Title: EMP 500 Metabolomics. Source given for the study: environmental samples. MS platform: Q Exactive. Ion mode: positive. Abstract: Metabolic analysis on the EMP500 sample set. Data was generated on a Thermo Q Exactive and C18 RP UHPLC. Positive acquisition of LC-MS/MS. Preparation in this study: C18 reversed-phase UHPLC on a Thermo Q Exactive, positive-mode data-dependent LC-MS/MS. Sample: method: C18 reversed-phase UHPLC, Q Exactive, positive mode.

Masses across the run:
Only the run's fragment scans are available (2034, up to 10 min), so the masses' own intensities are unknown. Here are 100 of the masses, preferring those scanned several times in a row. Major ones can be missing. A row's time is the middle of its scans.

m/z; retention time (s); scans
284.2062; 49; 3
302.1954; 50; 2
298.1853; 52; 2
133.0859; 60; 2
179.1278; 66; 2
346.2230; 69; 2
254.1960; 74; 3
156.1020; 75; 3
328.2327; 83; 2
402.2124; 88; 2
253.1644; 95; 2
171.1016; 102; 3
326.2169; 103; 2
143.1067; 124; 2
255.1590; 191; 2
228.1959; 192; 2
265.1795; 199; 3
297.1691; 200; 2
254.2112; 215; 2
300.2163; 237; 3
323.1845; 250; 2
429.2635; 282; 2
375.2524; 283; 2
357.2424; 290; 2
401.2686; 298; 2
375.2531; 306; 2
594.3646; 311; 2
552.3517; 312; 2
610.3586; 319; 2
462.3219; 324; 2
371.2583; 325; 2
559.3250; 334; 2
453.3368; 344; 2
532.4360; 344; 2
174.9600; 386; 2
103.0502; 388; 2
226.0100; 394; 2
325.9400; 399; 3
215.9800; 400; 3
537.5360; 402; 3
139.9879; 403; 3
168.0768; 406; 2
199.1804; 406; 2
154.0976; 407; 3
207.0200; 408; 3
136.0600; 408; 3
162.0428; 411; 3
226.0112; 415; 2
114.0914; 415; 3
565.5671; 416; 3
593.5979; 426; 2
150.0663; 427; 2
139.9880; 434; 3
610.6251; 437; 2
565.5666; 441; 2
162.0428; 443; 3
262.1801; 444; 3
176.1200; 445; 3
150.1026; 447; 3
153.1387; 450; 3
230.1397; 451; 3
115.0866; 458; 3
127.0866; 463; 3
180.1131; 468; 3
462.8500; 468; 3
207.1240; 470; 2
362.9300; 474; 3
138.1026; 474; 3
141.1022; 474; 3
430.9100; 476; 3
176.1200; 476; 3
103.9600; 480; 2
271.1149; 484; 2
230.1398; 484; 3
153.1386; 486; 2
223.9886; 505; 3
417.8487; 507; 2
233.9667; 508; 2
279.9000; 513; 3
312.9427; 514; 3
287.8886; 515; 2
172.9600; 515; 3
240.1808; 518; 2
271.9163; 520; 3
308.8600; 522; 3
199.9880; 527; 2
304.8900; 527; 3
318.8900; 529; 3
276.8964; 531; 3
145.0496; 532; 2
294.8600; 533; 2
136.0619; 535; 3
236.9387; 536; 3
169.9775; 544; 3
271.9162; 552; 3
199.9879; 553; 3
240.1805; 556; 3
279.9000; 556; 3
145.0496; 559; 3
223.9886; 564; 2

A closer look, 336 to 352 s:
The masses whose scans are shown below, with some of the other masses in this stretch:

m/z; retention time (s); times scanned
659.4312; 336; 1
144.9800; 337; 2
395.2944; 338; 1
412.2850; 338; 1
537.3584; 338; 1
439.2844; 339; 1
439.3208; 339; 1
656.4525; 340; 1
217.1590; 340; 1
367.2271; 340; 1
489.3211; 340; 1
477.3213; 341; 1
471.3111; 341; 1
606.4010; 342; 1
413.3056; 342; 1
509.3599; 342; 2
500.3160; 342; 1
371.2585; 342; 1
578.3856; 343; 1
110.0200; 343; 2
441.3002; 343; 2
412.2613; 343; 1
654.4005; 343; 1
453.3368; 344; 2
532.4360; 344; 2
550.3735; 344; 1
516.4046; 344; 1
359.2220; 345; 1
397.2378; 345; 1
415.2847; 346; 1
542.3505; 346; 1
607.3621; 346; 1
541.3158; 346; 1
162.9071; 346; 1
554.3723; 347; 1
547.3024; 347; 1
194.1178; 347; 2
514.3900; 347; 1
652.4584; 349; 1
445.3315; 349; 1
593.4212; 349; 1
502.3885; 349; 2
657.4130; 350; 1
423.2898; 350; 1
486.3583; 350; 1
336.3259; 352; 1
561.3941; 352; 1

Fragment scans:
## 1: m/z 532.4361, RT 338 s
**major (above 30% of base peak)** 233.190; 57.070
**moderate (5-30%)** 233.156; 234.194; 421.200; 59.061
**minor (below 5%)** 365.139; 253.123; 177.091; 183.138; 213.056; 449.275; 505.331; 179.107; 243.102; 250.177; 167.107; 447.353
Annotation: Fragments with one fitting formula: 59.061 C2H7N2+, 57.070 C4H9+. Formula: undetermined. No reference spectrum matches.

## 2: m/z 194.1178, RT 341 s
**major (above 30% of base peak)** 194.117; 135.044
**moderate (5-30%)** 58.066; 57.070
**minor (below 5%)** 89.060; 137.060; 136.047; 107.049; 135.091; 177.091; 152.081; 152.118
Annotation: Ion C11H16NO2+, likely [M]+ of C11H16NO2; structure open.
Fragment ions:
  194.117 C11H16NO2+ (precursor)
  177.091 C11H13O2+
  137.060 C8H9O2+
  135.044 C8H7O2+
  107.049 C7H7O+
  58.066 C3H8N+
  57.070 C4H9+
Candidates for C11H16NO2 [M]+, with the chance of each:
  (4-carboxyphenyl)methyl-trimethylazanium, C[N+](C)(C)Cc1ccc(C(=O)O)cc1 57%
  (3-carboxyphenyl)methyl-trimethylazanium, C[N+](C)(C)Cc1cccc(C(=O)O)c1 6%
  not listed 37%

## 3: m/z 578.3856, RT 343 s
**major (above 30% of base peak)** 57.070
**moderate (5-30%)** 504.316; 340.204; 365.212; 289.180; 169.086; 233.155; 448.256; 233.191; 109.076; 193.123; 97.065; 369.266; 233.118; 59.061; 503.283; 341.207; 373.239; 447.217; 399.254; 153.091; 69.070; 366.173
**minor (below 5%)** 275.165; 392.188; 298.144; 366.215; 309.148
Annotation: Fragments with one fitting formula: 109.076 C6H9N2+, 69.070 C5H9+, 59.061 C2H7N2+, 57.070 C4H9+. Formula: undetermined. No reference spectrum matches.

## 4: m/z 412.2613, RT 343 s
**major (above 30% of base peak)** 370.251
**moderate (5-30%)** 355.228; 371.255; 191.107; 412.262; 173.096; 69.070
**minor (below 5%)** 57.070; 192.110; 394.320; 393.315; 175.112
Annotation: Losses from the precursor: C2H2O to 370.251. Fragments with one fitting formula: 69.070 C5H9+. Candidate ion formulas, none certain: C22H39NO4P+, score 0.22. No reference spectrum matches.

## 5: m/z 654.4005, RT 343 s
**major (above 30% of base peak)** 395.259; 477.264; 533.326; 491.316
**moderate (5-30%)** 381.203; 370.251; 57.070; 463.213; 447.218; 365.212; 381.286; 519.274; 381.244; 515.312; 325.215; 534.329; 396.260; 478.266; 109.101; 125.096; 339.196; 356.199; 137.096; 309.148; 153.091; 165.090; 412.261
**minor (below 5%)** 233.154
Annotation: Fragments with one fitting formula: 109.101 C8H13+, 57.070 C4H9+. Formula: undetermined. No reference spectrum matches.

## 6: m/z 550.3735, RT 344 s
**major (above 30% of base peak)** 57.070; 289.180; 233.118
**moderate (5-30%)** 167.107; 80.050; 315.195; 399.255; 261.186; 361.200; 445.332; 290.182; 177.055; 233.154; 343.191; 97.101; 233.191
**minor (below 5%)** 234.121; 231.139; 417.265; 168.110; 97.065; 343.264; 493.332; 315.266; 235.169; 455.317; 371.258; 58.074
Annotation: Fragments with one fitting formula: 97.101 C7H13+, 80.050 C5H6N+, 57.070 C4H9+. Formula: undetermined. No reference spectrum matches.

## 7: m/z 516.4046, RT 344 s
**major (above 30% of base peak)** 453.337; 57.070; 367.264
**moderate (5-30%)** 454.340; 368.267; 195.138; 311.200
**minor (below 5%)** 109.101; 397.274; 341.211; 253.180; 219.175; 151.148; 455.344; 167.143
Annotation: Ion C32H54NO4+, likely [M+NH4]+ of C32H50O4; structure open.
Fragment ions:
  453.337 C30H45O3+
  195.138 C12H19O2+
  57.070 C4H9+

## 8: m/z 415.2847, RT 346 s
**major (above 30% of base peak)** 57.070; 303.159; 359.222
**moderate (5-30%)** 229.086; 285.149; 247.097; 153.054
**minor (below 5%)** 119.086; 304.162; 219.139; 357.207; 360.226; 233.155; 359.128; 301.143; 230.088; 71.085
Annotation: Tentative composition C26H39O4+. Likely class: Benzene and substituted derivatives.
Fragment ions:
  359.222 C22H31O4+
  303.159 C18H23O4+
  285.149 C18H21O3+
  247.097 C14H15O4+
  229.086 C14H13O3+
  153.054 C8H9O3+
  119.086 C9H11+
  57.070 C4H9+

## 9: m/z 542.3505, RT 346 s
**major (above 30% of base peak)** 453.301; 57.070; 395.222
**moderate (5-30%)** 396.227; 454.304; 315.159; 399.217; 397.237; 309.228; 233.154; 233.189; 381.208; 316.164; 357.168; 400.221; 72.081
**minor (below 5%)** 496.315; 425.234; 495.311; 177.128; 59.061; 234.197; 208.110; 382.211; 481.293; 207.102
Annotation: Fragments with one fitting formula: 72.081 C4H10N+, 57.070 C4H9+. Formula: undetermined. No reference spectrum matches.

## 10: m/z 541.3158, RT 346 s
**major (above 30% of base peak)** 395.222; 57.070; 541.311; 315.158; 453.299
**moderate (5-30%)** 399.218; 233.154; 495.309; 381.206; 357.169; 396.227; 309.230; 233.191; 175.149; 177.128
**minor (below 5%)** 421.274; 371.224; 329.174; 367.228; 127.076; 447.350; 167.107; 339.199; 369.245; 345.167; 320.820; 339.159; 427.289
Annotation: Tentative composition C32H45O7+.
Fragment ions:
  541.311 C32H45O7+ (precursor)
  495.309 C31H43O5+
  453.299 C29H41O4+
  421.274 C28H37O3+
  399.218 C24H31O5+
  395.222 C25H31O4+
  381.206 C24H29O4+
  371.224 C23H31O4+
  357.169 C21H25O5+
  315.158 C19H23O4+
  233.191 C16H25O+
  233.154 C15H21O2+
  177.128 C12H17O+
  175.149 C13H19+
  57.070 C4H9+

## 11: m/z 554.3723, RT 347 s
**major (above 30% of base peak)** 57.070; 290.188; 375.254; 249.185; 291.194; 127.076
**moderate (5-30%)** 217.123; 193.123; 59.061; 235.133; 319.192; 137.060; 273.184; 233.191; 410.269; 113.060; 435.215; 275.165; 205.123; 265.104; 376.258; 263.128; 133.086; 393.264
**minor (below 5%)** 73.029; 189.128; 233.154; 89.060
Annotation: Fragments with one fitting formula: 59.061 C2H7N2+, 57.070 C4H9+. Formula: undetermined. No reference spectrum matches.

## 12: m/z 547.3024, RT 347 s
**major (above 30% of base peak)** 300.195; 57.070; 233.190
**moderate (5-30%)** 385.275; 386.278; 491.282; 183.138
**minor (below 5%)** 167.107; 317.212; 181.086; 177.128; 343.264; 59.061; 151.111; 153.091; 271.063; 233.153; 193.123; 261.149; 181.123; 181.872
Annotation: Fragments with one fitting formula: 57.070 C4H9+. Candidate ion formulas, none certain: C29H43N2O8+, score 0.14. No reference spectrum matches.

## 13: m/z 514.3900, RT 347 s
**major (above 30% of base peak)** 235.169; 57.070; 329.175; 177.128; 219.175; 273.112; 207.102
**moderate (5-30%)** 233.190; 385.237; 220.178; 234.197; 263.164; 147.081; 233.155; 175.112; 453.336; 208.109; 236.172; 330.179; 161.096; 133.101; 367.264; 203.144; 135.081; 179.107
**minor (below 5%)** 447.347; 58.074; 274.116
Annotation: Tentative composition C32H52NO4+. A better scan would help confirm this.
Fragment ions:
  453.336 C30H45O3+
  447.347 C28H47O4+
  385.237 C24H33O4+
  367.264 C25H35O2+
  329.175 C20H25O4+
  273.112 C16H17O4+
  263.164 C16H23O3+
  235.169 C15H23O2+
  234.197 C16H26O+•
  233.190 C16H25O+
  233.155 C15H21O2+
  219.175 C15H23O+
  207.102 C12H15O3+
  203.144 C14H19O+
  179.107 C11H15O2+
  177.128 C12H17O+
  175.112 C12H15O+
  161.096 C11H13O+
  147.081 C10H11O+
  135.081 C9H11O+
  133.101 C10H13+
  57.070 C4H9+

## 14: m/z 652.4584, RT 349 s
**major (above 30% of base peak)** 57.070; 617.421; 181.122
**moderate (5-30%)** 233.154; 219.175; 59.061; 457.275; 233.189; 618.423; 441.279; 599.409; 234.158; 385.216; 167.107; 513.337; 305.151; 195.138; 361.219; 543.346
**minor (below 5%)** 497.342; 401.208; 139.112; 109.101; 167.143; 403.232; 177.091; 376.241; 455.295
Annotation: Tentative composition C40H62NO6+. A better scan would help confirm this.
Fragment ions:
  617.421 C40H57O5+
  599.409 C40H55O4+
  361.219 C25H29O2+
  233.189 C16H25O+
  233.154 C15H21O2+
  219.175 C15H23O+
  195.138 C12H19O2+
  181.122 C11H17O2+
  167.107 C10H15O2+
  139.112 C9H15O+
  57.070 C4H9+

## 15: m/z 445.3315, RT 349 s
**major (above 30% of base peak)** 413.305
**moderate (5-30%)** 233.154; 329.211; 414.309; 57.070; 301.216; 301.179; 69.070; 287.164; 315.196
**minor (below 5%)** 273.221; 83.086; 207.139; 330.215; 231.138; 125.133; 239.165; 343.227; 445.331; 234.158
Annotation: Ion C28H45O4+, likely [M+H]+ of C28H44O4; structure open.
Fragment ions:
  445.331 C28H45O4+ (precursor)
  413.305 C27H41O3+
  329.211 C21H29O3+
  315.196 C20H27O3+
  301.216 C20H29O2+
  301.179 C19H25O3+
  287.164 C18H23O3+
  233.154 C15H21O2+
  69.070 C5H9+
  57.070 C4H9+

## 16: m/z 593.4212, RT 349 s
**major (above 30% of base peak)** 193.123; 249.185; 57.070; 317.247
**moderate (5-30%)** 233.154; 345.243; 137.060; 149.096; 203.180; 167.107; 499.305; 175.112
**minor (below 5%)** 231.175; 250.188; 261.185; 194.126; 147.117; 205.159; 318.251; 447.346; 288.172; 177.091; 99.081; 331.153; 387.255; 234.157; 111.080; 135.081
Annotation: Fragments with one fitting formula: 57.070 C4H9+. Candidate ion formulas, none certain: C38H57O5+, score 0.30. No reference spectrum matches.

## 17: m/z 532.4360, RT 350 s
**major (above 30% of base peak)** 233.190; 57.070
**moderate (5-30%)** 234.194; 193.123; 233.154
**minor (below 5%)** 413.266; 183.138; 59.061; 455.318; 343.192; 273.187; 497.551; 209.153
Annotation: Candidate ion formulas, none certain: C33H58NO4+, score 0.61. Assuming C33H58NO4+: peaks explained: 233.190 C16H25O+, 233.154 C15H21O2+, 193.123 C12H17O2+, 57.070 C4H9+. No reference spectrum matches.

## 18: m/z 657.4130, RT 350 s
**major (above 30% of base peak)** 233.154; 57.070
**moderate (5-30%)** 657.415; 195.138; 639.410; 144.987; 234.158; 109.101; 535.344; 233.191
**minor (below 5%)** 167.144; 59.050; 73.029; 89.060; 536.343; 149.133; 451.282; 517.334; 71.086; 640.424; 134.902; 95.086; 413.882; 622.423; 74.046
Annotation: Fragments with one fitting formula: 109.101 C8H13+, 57.070 C4H9+. Formula: undetermined. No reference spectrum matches.

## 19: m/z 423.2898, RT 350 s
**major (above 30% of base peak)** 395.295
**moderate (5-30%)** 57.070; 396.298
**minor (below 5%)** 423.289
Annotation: Tentative composition C28H39O3+.
Fragment ions:
  423.289 C28H39O3+ (precursor)
  395.295 C27H39O2+
  57.070 C4H9+

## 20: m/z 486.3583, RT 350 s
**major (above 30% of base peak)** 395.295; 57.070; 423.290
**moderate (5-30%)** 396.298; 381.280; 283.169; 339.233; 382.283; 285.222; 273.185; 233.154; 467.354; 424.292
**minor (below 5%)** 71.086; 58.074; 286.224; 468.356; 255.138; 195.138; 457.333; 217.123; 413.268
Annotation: Ion C30H48NO4+, likely [M+NH4]+ of C30H44O4; structure open.
Fragment ions:
  423.290 C28H39O3+
  395.295 C27H39O2+
  381.280 C26H37O2+
  339.233 C23H31O2+
  285.222 C20H29O+
  283.169 C19H23O2+
  273.185 C18H25O2+
  233.154 C15H21O2+
  71.086 C5H11+
  57.070 C4H9+

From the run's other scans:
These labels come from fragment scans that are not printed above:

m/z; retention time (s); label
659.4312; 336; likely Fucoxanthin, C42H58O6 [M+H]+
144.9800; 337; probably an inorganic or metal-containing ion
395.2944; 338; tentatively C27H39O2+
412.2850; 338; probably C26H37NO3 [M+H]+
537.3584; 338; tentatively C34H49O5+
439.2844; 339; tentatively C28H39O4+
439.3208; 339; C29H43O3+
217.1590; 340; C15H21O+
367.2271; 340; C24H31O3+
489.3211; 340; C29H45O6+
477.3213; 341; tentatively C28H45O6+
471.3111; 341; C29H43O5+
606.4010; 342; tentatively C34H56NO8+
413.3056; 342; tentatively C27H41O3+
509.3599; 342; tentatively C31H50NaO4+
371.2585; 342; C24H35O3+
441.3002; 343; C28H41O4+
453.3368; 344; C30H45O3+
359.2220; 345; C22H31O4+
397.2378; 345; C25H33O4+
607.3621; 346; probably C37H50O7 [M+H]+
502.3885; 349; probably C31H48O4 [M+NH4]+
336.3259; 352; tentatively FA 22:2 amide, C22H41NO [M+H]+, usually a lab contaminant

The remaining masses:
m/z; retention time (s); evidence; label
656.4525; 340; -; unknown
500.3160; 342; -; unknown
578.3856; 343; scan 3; unknown
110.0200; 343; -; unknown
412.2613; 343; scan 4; unknown
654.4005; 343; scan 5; unknown
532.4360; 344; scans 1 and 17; unknown
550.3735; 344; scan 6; unknown
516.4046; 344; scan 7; probably C32H50O4 [M+NH4]+
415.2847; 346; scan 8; tentatively C26H39O4+
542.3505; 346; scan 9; unknown
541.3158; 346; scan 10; tentatively C32H45O7+
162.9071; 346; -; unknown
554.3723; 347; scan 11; unknown
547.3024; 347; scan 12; unknown
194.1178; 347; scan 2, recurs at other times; probably C11H16NO2 [M]+ (perhaps background, or a peak's tail)
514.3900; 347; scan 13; tentatively C32H52NO4+
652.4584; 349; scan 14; tentatively C40H62NO6+
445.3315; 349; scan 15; probably C28H44O4 [M+H]+
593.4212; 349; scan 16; unknown
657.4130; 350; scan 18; unknown
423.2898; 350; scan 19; tentatively C28H39O3+
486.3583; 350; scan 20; probably C30H44O4 [M+NH4]+
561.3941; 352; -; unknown